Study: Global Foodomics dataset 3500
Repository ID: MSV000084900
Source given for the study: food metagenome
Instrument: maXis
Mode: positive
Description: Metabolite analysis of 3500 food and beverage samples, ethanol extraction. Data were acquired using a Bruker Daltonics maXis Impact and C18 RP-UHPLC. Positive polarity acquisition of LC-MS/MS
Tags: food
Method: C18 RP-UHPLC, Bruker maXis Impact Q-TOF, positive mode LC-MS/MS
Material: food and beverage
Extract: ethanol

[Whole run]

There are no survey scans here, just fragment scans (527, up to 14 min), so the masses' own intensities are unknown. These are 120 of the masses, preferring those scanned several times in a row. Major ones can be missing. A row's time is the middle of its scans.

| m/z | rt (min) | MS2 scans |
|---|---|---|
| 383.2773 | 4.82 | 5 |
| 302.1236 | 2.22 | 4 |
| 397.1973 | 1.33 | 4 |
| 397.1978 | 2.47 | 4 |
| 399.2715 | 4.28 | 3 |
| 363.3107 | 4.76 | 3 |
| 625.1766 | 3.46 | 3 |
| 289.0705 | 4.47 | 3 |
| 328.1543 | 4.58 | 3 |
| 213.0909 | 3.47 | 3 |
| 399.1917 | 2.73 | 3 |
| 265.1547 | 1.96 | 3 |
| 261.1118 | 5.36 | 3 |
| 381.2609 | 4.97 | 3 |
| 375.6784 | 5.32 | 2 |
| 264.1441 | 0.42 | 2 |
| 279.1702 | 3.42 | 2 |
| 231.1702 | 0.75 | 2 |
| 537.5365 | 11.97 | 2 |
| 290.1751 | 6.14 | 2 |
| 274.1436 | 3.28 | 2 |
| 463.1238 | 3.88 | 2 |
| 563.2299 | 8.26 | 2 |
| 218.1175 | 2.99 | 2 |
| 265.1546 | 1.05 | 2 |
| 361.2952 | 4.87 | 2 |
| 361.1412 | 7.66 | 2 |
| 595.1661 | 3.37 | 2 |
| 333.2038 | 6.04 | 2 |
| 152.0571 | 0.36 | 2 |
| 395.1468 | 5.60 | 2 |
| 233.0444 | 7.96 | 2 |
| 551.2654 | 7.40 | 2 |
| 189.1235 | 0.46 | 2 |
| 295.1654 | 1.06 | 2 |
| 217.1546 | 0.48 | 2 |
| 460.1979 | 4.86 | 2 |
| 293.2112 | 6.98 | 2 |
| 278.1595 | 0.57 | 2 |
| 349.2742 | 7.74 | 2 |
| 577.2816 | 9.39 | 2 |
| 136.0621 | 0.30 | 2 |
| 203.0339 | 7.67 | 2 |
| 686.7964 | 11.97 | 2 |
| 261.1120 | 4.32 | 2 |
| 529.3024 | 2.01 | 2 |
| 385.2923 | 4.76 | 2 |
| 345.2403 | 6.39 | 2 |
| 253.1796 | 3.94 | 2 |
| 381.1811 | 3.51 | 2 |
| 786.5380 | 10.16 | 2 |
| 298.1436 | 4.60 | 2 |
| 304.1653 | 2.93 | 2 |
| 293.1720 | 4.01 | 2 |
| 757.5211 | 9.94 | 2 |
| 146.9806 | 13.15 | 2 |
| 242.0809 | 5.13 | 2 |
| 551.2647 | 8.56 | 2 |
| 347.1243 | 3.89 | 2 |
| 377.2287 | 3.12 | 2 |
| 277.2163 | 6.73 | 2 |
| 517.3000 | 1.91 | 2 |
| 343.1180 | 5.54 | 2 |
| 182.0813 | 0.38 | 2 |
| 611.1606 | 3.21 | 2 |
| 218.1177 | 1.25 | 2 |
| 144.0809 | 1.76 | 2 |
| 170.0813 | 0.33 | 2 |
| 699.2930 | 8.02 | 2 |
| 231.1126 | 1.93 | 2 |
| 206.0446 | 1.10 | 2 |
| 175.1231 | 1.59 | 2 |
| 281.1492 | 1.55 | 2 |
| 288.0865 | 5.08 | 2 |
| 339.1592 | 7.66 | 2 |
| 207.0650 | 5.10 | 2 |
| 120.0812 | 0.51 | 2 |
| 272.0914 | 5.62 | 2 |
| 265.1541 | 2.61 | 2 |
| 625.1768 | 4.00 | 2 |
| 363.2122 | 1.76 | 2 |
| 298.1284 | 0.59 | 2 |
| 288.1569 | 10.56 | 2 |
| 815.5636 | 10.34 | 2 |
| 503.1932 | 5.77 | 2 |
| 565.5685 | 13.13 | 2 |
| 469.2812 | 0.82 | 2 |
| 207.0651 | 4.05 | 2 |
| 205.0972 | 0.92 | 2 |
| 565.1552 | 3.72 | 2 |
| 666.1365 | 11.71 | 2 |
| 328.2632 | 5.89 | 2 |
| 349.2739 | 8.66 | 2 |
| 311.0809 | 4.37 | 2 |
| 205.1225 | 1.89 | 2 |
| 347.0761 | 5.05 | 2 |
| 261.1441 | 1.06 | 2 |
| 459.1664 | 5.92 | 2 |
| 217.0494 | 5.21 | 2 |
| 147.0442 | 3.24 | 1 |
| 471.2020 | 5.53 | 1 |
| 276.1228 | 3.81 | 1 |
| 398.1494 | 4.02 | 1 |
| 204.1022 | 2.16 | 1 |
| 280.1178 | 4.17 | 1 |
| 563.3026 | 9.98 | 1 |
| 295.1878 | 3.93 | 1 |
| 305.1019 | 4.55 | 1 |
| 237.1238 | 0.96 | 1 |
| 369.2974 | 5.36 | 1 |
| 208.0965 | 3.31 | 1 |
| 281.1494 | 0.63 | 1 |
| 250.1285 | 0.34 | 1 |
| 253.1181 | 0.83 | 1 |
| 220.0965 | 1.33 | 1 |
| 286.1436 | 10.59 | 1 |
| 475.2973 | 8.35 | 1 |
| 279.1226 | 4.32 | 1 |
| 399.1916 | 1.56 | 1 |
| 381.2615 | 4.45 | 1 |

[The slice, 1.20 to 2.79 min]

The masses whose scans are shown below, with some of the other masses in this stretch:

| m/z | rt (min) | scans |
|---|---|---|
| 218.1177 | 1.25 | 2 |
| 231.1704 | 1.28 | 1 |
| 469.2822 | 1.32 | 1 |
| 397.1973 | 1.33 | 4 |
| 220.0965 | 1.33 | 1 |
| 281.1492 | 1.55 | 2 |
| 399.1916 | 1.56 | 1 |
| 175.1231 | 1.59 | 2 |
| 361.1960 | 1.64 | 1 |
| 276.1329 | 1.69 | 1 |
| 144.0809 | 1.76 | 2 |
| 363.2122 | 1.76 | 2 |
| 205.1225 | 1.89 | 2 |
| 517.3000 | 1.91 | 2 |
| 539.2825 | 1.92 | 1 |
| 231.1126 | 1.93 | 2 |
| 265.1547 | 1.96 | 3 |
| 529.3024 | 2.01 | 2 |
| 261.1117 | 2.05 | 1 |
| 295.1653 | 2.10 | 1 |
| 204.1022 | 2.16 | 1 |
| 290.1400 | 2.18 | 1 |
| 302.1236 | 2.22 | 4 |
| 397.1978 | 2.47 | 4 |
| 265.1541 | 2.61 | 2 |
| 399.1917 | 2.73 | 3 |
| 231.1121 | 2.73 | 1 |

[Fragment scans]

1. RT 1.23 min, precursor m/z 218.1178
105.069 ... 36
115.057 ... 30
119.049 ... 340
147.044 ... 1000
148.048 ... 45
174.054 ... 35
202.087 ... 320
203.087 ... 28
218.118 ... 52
Composition C13H16NO2+; not identified further. (p = 0.99).
Candidates for C13H15NO2 [M+H]+, with the chance of each:
- 0.13 3-(4-hydroxyphenyl)-N-(2-methylprop-2-enyl)prop-2-enamide, C=C(C)CNC(=O)C=Cc1ccc(O)cc1
- 0.08 N-but-3-enyl-3-(4-hydroxyphenyl)prop-2-enamide, C=CCCNC(=O)C=Cc1ccc(O)cc1
- 0.79 other
Annotated peaks:
- 119.049 C8H7O+
- 147.044 C9H7O2+
- 202.087 C12H12NO2+
- 218.118 precursor

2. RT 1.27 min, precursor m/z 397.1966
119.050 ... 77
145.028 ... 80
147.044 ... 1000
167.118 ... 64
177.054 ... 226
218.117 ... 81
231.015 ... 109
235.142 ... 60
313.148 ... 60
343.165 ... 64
C19H29N2O7+; most likely C19H28N2O7 as [M+H]+. No structure assigned. (p = 0.90). Class: Cinnamic acids and derivatives.
Candidates for C19H28N2O7 [M+H]+, with the chance of each:
- 0.17 O=C(C=Cc1ccc(O)cc1)NCCCCNCC(=O)C(O)C(O)C(O)CO (in silico)
- 0.83 other
Annotated peaks:
- 145.028 C9H5O2+
- 147.044 C9H7O2+
- 167.118 C9H15N2O+
- 177.054 C10H9O3+
- 218.117 C13H16NO2+
- 343.165 C19H23N2O4+

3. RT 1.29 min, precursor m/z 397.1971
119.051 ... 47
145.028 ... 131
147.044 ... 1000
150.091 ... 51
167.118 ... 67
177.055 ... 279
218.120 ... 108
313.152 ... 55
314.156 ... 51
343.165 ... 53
C19H29N2O7+; most likely C19H28N2O7 as [M+H]+. No structure assigned. (p = 0.91). Class: Cinnamic acids and derivatives.
Candidates for C19H28N2O7 [M+H]+, with the chance of each:
- 0.17 O=C(C=Cc1ccc(O)cc1)NCCCCNCC(=O)C(O)C(O)C(O)CO (in silico)
- 0.83 other
Annotated peaks:
- 145.028 C9H5O2+
- 147.044 C9H7O2+
- 150.091 C9H12NO+
- 167.118 C9H15N2O+
- 177.055 C10H9O3+
- 343.165 C19H23N2O4+

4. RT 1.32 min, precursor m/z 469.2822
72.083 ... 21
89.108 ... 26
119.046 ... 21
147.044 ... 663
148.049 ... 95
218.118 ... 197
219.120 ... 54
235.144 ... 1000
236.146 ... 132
Composition C26H37N4O4+; not identified further. (p = 0.97). Class: Cinnamic acids and derivatives.
Annotated peaks:
- 147.044 C9H7O2+
- 218.118 C13H16NO2+
- 235.144 C13H19N2O2+

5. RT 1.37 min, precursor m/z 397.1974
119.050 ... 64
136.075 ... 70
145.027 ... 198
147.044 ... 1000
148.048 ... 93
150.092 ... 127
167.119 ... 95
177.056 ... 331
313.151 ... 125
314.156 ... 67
C19H29N2O7+; most likely C19H28N2O7 as [M+H]+. No structure assigned. (p = 0.90). Class: Cinnamic acids and derivatives.
Candidates for C19H28N2O7 [M+H]+, with the chance of each:
- 0.17 O=C(C=Cc1ccc(O)cc1)NCCCCNCC(=O)C(O)C(O)C(O)CO (in silico)
- 0.83 other
Annotated peaks:
- 136.075 C8H10NO+
- 147.044 C9H7O2+
- 150.092 C9H12NO+

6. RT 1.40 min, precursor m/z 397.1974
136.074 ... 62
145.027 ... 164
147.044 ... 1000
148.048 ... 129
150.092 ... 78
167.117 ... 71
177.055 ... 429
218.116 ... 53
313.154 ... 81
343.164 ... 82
C19H29N2O7+; most likely C19H28N2O7 as [M+H]+. No structure assigned. (p = 0.91). Class: Cinnamic acids and derivatives.
Candidates for C19H28N2O7 [M+H]+, with the chance of each:
- 0.17 O=C(C=Cc1ccc(O)cc1)NCCCCNCC(=O)C(O)C(O)C(O)CO (in silico)
- 0.83 other
Annotated peaks:
- 147.044 C9H7O2+
- 150.092 C9H12NO+
- 167.117 C9H15N2O+
- 177.055 C10H9O3+

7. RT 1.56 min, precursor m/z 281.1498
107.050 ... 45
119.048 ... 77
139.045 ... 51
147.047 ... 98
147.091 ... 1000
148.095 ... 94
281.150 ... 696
C14H21N2O4+; most likely C14H20N2O4 as [M+H]+. No structure assigned. A better scan would help confirm this. (p = 0.89).
Candidates for C14H20N2O4 [M+H]+, with the chance of each:
- 0.17 COc1cc(C=CC(O)=NCCC(O)CN)ccc1O
- 0.15 COc1cc(C=CC(=O)N(O)CCCCN)ccc1O
- 0.12 COc1cc(C=CC(=O)NCC(O)CCN)ccc1O
- 0.56 other
Annotated peaks:
- 107.050 C7H7O+
- 147.091 C9H11N2+
- 281.150 precursor

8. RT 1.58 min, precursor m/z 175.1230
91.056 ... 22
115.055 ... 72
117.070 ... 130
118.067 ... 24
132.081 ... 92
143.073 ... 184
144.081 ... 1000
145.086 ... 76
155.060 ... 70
[M+H]+ of C11H14N2, probably N-Methyltryptamine, CNCCc1c[nH]c2ccccc12. (p = 0.79). Class: Indoles and derivatives.
Candidates for C11H14N2 [M+H]+, with the chance of each:
- 0.79 N-Methyltryptamine, CNCCc1c[nH]c2ccccc12
- 0.21 other
Annotated peaks:
- 115.055 C9H7+
- 117.070 C9H9+
- 132.081 C9H10N+
- 143.073 C10H9N+•
- 144.081 C10H10N+

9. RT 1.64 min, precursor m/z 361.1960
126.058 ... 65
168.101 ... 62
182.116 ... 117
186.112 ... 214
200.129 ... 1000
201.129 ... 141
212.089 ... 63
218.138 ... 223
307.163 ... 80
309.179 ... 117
Composition C16H29N2O7+; not identified further. (p = 0.93).
Annotated peaks:
- 186.112 C9H16NO3+
- 200.129 C10H18NO3+

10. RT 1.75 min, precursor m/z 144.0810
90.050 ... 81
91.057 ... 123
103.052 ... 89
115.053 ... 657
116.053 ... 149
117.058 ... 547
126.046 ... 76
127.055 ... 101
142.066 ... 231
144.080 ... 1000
Composition C10H10N+; not identified further.

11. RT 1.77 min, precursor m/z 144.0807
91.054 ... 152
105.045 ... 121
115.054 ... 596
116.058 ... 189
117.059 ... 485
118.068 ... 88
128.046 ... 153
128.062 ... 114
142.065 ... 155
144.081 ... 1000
Composition C10H10N+; not identified further.

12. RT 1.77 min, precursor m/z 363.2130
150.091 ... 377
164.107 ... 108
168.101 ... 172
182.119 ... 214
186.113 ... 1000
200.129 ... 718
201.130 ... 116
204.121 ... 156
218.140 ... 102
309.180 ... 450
C16H31N2O7+; most likely C16H30N2O7 as [M+H]+. No structure assigned. (p = 0.89).
Annotated peaks:
- 150.091 C9H12NO+
- 164.107 C10H14NO+
- 168.101 C9H14NO2+
- 182.119 C10H16NO2+
- 186.113 C9H16NO3+
- 200.129 C10H18NO3+
- 309.180 C16H25N2O4+

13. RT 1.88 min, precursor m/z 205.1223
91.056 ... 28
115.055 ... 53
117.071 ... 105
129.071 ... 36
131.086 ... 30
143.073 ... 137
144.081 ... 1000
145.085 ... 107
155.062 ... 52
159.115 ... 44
Ion formula probably C13H17O2+. This ion alone may not settle the call. Much of the strong signal is not assigned to this ion.

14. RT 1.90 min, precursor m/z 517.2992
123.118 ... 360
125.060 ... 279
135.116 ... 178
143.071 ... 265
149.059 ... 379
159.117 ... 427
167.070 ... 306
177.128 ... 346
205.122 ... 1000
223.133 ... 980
Composition C26H45O10+; not identified further. (p = 0.99).
Annotated peaks:
- 123.118 C9H15+
- 125.060 C7H9O2+
- 143.071 C7H11O3+
- 159.117 C12H15+
- 167.070 C9H11O3+
- 177.128 C12H17O+
- 205.122 C13H17O2+
- 223.133 C13H19O3+

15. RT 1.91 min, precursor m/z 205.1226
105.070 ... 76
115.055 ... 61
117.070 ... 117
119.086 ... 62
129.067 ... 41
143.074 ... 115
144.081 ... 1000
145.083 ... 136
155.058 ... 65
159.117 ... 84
Ion formula probably C13H17O2+. This ion alone may not settle the call. Much of the strong signal is not assigned to this ion.

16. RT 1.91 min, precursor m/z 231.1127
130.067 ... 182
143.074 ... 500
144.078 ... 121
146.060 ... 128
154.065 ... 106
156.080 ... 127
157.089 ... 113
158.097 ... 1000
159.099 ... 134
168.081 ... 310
C13H14N2O2, seen as [M+H]+. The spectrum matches Tetrahydroharman-3-carboxylic acid, CC1NC(C(=O)O)Cc2c1[nH]c1ccccc21 (MSI level 2). (Alkaloids and derivatives / Harmala alkaloids).
Annotated peaks:
- 143.074 C10H9N+•
- 146.060 C9H8NO+
- 154.065 C11H8N+
- 156.080 C11H10N+
- 157.089 C11H11N+•
- 158.097 C11H12N+
- 168.081 C12H10N+

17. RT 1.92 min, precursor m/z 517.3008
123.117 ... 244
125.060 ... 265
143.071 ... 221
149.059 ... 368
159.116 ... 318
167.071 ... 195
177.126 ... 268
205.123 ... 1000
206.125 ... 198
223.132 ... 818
Composition C26H45O10+; not identified further. (p = 0.99).
Annotated peaks:
- 123.117 C9H15+
- 125.060 C7H9O2+
- 143.071 C7H11O3+
- 149.059 C9H9O2+
- 159.116 C12H15+
- 167.071 C9H11O3+
- 205.123 C13H17O2+

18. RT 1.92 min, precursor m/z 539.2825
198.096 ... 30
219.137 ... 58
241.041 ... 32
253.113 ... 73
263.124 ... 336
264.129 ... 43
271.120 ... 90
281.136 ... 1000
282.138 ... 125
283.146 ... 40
Composition C26H44NaO10+; not identified further. This ion alone may not settle the call. (p = 0.97).
Annotated peaks:
- 281.136 C13H22NaO5+

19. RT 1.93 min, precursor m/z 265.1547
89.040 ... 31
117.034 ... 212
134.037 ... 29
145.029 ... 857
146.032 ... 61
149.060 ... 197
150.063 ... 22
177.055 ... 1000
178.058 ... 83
C14H20N2O3, seen as [M+H]+. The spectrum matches Feruloylputrescine, COc1cc(C=CC(=O)NCCCCN)ccc1O (MSI level 2). Belongs to Phenylpropanoids and polyketides / Cinnamic acids and derivatives.
Annotated peaks:
- 117.034 C8H5O+
- 145.029 C9H5O2+
- 149.060 C9H9O2+ (*C=Cc1ccc(O)c(OC)c1)
- 177.055 C10H9O3+ feruloyl acylium

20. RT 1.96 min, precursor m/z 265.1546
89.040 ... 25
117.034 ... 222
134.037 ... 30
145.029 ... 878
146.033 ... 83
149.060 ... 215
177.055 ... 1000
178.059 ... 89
C14H20N2O3, seen as [M+H]+. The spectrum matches Feruloylputrescine, COc1cc(C=CC(=O)NCCCCN)ccc1O (MSI level 2). Compound class: Phenylpropanoids and polyketides / Cinnamic acids and derivatives.
Annotated peaks:
- 117.034 C8H5O+
- 145.029 C9H5O2+
- 149.060 C9H9O2+ (*C=Cc1ccc(O)c(OC)c1)
- 177.055 C10H9O3+ feruloyl acylium

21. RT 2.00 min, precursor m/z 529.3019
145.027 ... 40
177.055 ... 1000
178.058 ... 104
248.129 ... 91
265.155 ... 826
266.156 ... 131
Elutes with scan 19, and together they fit one molecule, C14H20N2O3, as [M+H]+ there and [2M+H]+ here. So this ion is probably C28H41N4O6+.
Annotated peaks:
- 177.055 C10H9O3+
- 248.129 C14H18NO3+
- 265.155 C14H21N2O3+

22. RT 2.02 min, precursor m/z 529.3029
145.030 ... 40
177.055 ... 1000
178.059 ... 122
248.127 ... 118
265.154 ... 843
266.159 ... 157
Elutes with scan 19, and together they fit one molecule, C14H20N2O3, as [M+H]+ there and [2M+H]+ here. That would make the ion C28H41N4O6+.
Annotated peaks:
- 177.055 C10H9O3+
- 248.127 C12H16N4O2+•
- 265.154 C14H21N2O3+

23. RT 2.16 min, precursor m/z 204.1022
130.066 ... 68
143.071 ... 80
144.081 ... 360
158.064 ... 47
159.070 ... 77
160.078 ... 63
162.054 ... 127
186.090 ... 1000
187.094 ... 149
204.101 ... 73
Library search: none. Formula: undetermined. Neutral losses: C2H4O2 to 144.081. Low-mass fragments fit 144.081 C10H10N+, 130.066 C9H8N+.

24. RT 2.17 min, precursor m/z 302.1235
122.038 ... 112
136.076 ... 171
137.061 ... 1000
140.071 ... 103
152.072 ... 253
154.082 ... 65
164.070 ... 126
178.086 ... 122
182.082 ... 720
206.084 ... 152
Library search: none. Formula: undetermined. Neutral losses: C6H10O5 to 140.071. Low-mass fragments fit 140.071 C7H10NO2+, 136.076 C8H10NO+. Possible markers: 136.076 (tyrosine immonium).

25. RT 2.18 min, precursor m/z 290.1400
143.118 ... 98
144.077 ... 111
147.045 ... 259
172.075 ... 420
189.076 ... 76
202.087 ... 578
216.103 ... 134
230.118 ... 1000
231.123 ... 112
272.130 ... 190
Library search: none. Formula: undetermined. Neutral losses: H2O to 272.130. Low-mass fragments fit 144.077 C5H10N3O2+.

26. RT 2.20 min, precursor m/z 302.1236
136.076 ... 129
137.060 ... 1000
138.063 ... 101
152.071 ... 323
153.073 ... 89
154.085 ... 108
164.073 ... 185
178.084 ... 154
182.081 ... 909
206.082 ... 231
C13H20NO7+; most likely C13H19NO7 as [M+H]+. No structure assigned. (p = 0.76).
Annotated peaks:
- 136.076 C8H10NO+
- 137.060 C8H9O2+
- 152.071 C8H10NO2+
- 182.081 C9H12NO3+
- 206.082 C11H12NO3+

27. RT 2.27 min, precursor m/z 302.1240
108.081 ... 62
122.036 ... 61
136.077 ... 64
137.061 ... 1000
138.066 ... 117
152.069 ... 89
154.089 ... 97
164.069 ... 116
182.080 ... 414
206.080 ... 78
C13H20NO7+; most likely C13H19NO7 as [M+H]+. No structure assigned. (p = 0.75).
Annotated peaks:
- 108.081 C7H10N+
- 136.077 C8H10NO+
- 137.061 C8H9O2+
- 182.080 C9H12NO3+

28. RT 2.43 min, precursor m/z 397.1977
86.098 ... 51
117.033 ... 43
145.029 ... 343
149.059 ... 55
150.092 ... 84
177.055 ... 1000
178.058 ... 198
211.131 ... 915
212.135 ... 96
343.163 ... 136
C19H29N2O7+; most likely C19H28N2O7 as [M+H]+. No structure assigned. (p = 0.76).
Annotated peaks:
- 117.033 C8H5O+
- 145.029 C9H5O2+
- 150.092 C9H12NO+
- 177.055 C10H9O3+
- 343.163 C16H25NO7+•

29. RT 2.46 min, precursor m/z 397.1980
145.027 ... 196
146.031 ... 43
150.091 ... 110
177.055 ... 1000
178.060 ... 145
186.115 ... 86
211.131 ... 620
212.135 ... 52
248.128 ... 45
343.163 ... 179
C19H29N2O7+; most likely C19H28N2O7 as [M+H]+. No structure assigned. (p = 0.78).
Annotated peaks:
- 150.091 C9H12NO+
- 177.055 C10H9O3+
- 248.128 C14H18NO3+
- 343.163 C16H25NO7+•

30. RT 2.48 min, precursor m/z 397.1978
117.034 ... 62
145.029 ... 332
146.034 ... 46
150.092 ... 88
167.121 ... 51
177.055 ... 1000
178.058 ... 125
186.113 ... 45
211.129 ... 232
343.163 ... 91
C19H29N2O7+; most likely C19H28N2O7 as [M+H]+. No structure assigned. (p = 0.80).
Annotated peaks:
- 117.034 C8H5O+
- 145.029 C9H5O2+
- 150.092 C9H12NO+
- 177.055 C10H9O3+
- 186.113 C9H16NO3+
- 211.129 C7H19N2O5+

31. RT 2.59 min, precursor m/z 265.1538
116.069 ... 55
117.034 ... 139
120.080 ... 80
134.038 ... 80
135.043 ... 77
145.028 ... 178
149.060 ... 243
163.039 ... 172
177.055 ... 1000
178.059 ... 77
C14H20N2O3, [M+H]+: Feruloylputrescine or an isomer (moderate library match). COc1cc(C=CC(=O)NCCCCN)ccc1O. (Cinnamic acids and derivatives).
Annotated peaks:
- 117.034 C8H5O+
- 135.043 C8H7O2+
- 145.028 C9H5O2+
- 149.060 C9H9O2+
- 163.039 C9H7O3+
- 177.055 C10H9O3+

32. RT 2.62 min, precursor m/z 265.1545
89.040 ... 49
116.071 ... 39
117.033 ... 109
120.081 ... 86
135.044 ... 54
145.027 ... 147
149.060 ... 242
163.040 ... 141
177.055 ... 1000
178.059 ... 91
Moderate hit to Feruloylputrescine, COc1cc(C=CC(=O)NCCCCN)ccc1O; C14H20N2O3 as [M+H]+. The formula is firmer than the structure. Compound class: Phenylpropanoids and polyketides > Cinnamic acids and derivatives.
Annotated peaks:
- 117.033 C8H5O+
- 120.081 C8H10N+
- 149.060 C9H9O2+
- 177.055 C10H9O3+

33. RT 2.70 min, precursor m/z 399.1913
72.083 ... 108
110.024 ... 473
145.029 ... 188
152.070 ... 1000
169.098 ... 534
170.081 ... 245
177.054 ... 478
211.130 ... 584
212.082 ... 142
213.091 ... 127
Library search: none. Formula: undetermined. Low-mass fragments fit 170.081 C8H12NO3+, 169.098 C8H13N2O2+, 152.070 C8H10NO2+, 110.024 C5H4NO2+.

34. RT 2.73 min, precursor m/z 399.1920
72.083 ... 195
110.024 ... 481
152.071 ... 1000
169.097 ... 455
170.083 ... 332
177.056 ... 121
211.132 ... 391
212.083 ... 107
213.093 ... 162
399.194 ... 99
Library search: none. Formula: undetermined. Low-mass fragments fit 169.097 C8H13N2O2+, 152.071 C8H10NO2+, 110.024 C5H4NO2+.

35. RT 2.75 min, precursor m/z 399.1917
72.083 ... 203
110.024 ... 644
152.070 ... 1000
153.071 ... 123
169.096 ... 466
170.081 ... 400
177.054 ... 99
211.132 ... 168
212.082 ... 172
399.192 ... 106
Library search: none. Formula: undetermined. Low-mass fragments fit 170.081 C8H12NO3+, 110.024 C5H4NO2+.

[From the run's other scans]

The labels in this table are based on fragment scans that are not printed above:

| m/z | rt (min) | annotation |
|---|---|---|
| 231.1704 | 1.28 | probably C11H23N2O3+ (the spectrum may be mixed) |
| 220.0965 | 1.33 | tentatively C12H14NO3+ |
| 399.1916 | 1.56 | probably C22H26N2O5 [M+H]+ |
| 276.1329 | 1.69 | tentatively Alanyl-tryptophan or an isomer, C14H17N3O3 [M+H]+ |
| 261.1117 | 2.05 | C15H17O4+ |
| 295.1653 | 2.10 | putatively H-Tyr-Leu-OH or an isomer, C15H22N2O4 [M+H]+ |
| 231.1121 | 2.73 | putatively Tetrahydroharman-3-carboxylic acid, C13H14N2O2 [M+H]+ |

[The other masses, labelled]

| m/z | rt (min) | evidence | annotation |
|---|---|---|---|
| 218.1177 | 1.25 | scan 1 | C13H16NO2+ |
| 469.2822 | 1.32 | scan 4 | C26H37N4O4+ |
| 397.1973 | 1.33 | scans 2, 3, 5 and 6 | probably C19H28N2O7 [M+H]+ |
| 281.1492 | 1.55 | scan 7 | probably C14H20N2O4 [M+H]+ |
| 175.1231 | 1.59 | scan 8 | likely N-Methyltryptamine, C11H14N2 [M+H]+ |
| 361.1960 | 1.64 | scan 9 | C16H29N2O7+ |
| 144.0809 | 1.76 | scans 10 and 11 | probably C10H10N+ |
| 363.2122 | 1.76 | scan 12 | probably C16H30N2O7 [M+H]+ |
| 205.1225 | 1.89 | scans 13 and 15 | tentatively C13H17O2+ (the spectrum may be mixed) |
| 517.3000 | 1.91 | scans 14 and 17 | C26H45O10+ |
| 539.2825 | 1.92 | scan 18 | probably C26H44NaO10+ |
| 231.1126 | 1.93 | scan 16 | putatively Tetrahydroharman-3-carboxylic acid, C13H14N2O2 [M+H]+ |
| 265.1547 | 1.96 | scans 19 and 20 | putatively Feruloylputrescine, C14H20N2O3 [M+H]+ |
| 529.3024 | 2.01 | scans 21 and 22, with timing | probably [2M+H]+ of the molecule that gives 265.1547 (putatively Feruloylputrescine) |
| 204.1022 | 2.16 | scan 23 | not assigned |
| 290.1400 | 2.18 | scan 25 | not assigned |
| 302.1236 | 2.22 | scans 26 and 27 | probably C13H19NO7 [M+H]+ |
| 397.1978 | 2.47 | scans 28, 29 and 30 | probably C19H28N2O7 [M+H]+ |
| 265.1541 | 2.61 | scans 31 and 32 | tentatively Feruloylputrescine or an isomer, C14H20N2O3 [M+H]+ |
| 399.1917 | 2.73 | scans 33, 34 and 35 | not assigned |

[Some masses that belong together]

- At 1.96 min, 2 masses probably come from one molecule, putatively Feruloylputrescine (C14H20N2O3): 265.1547 [M+H]+ and 529.3024 [2M+H]+.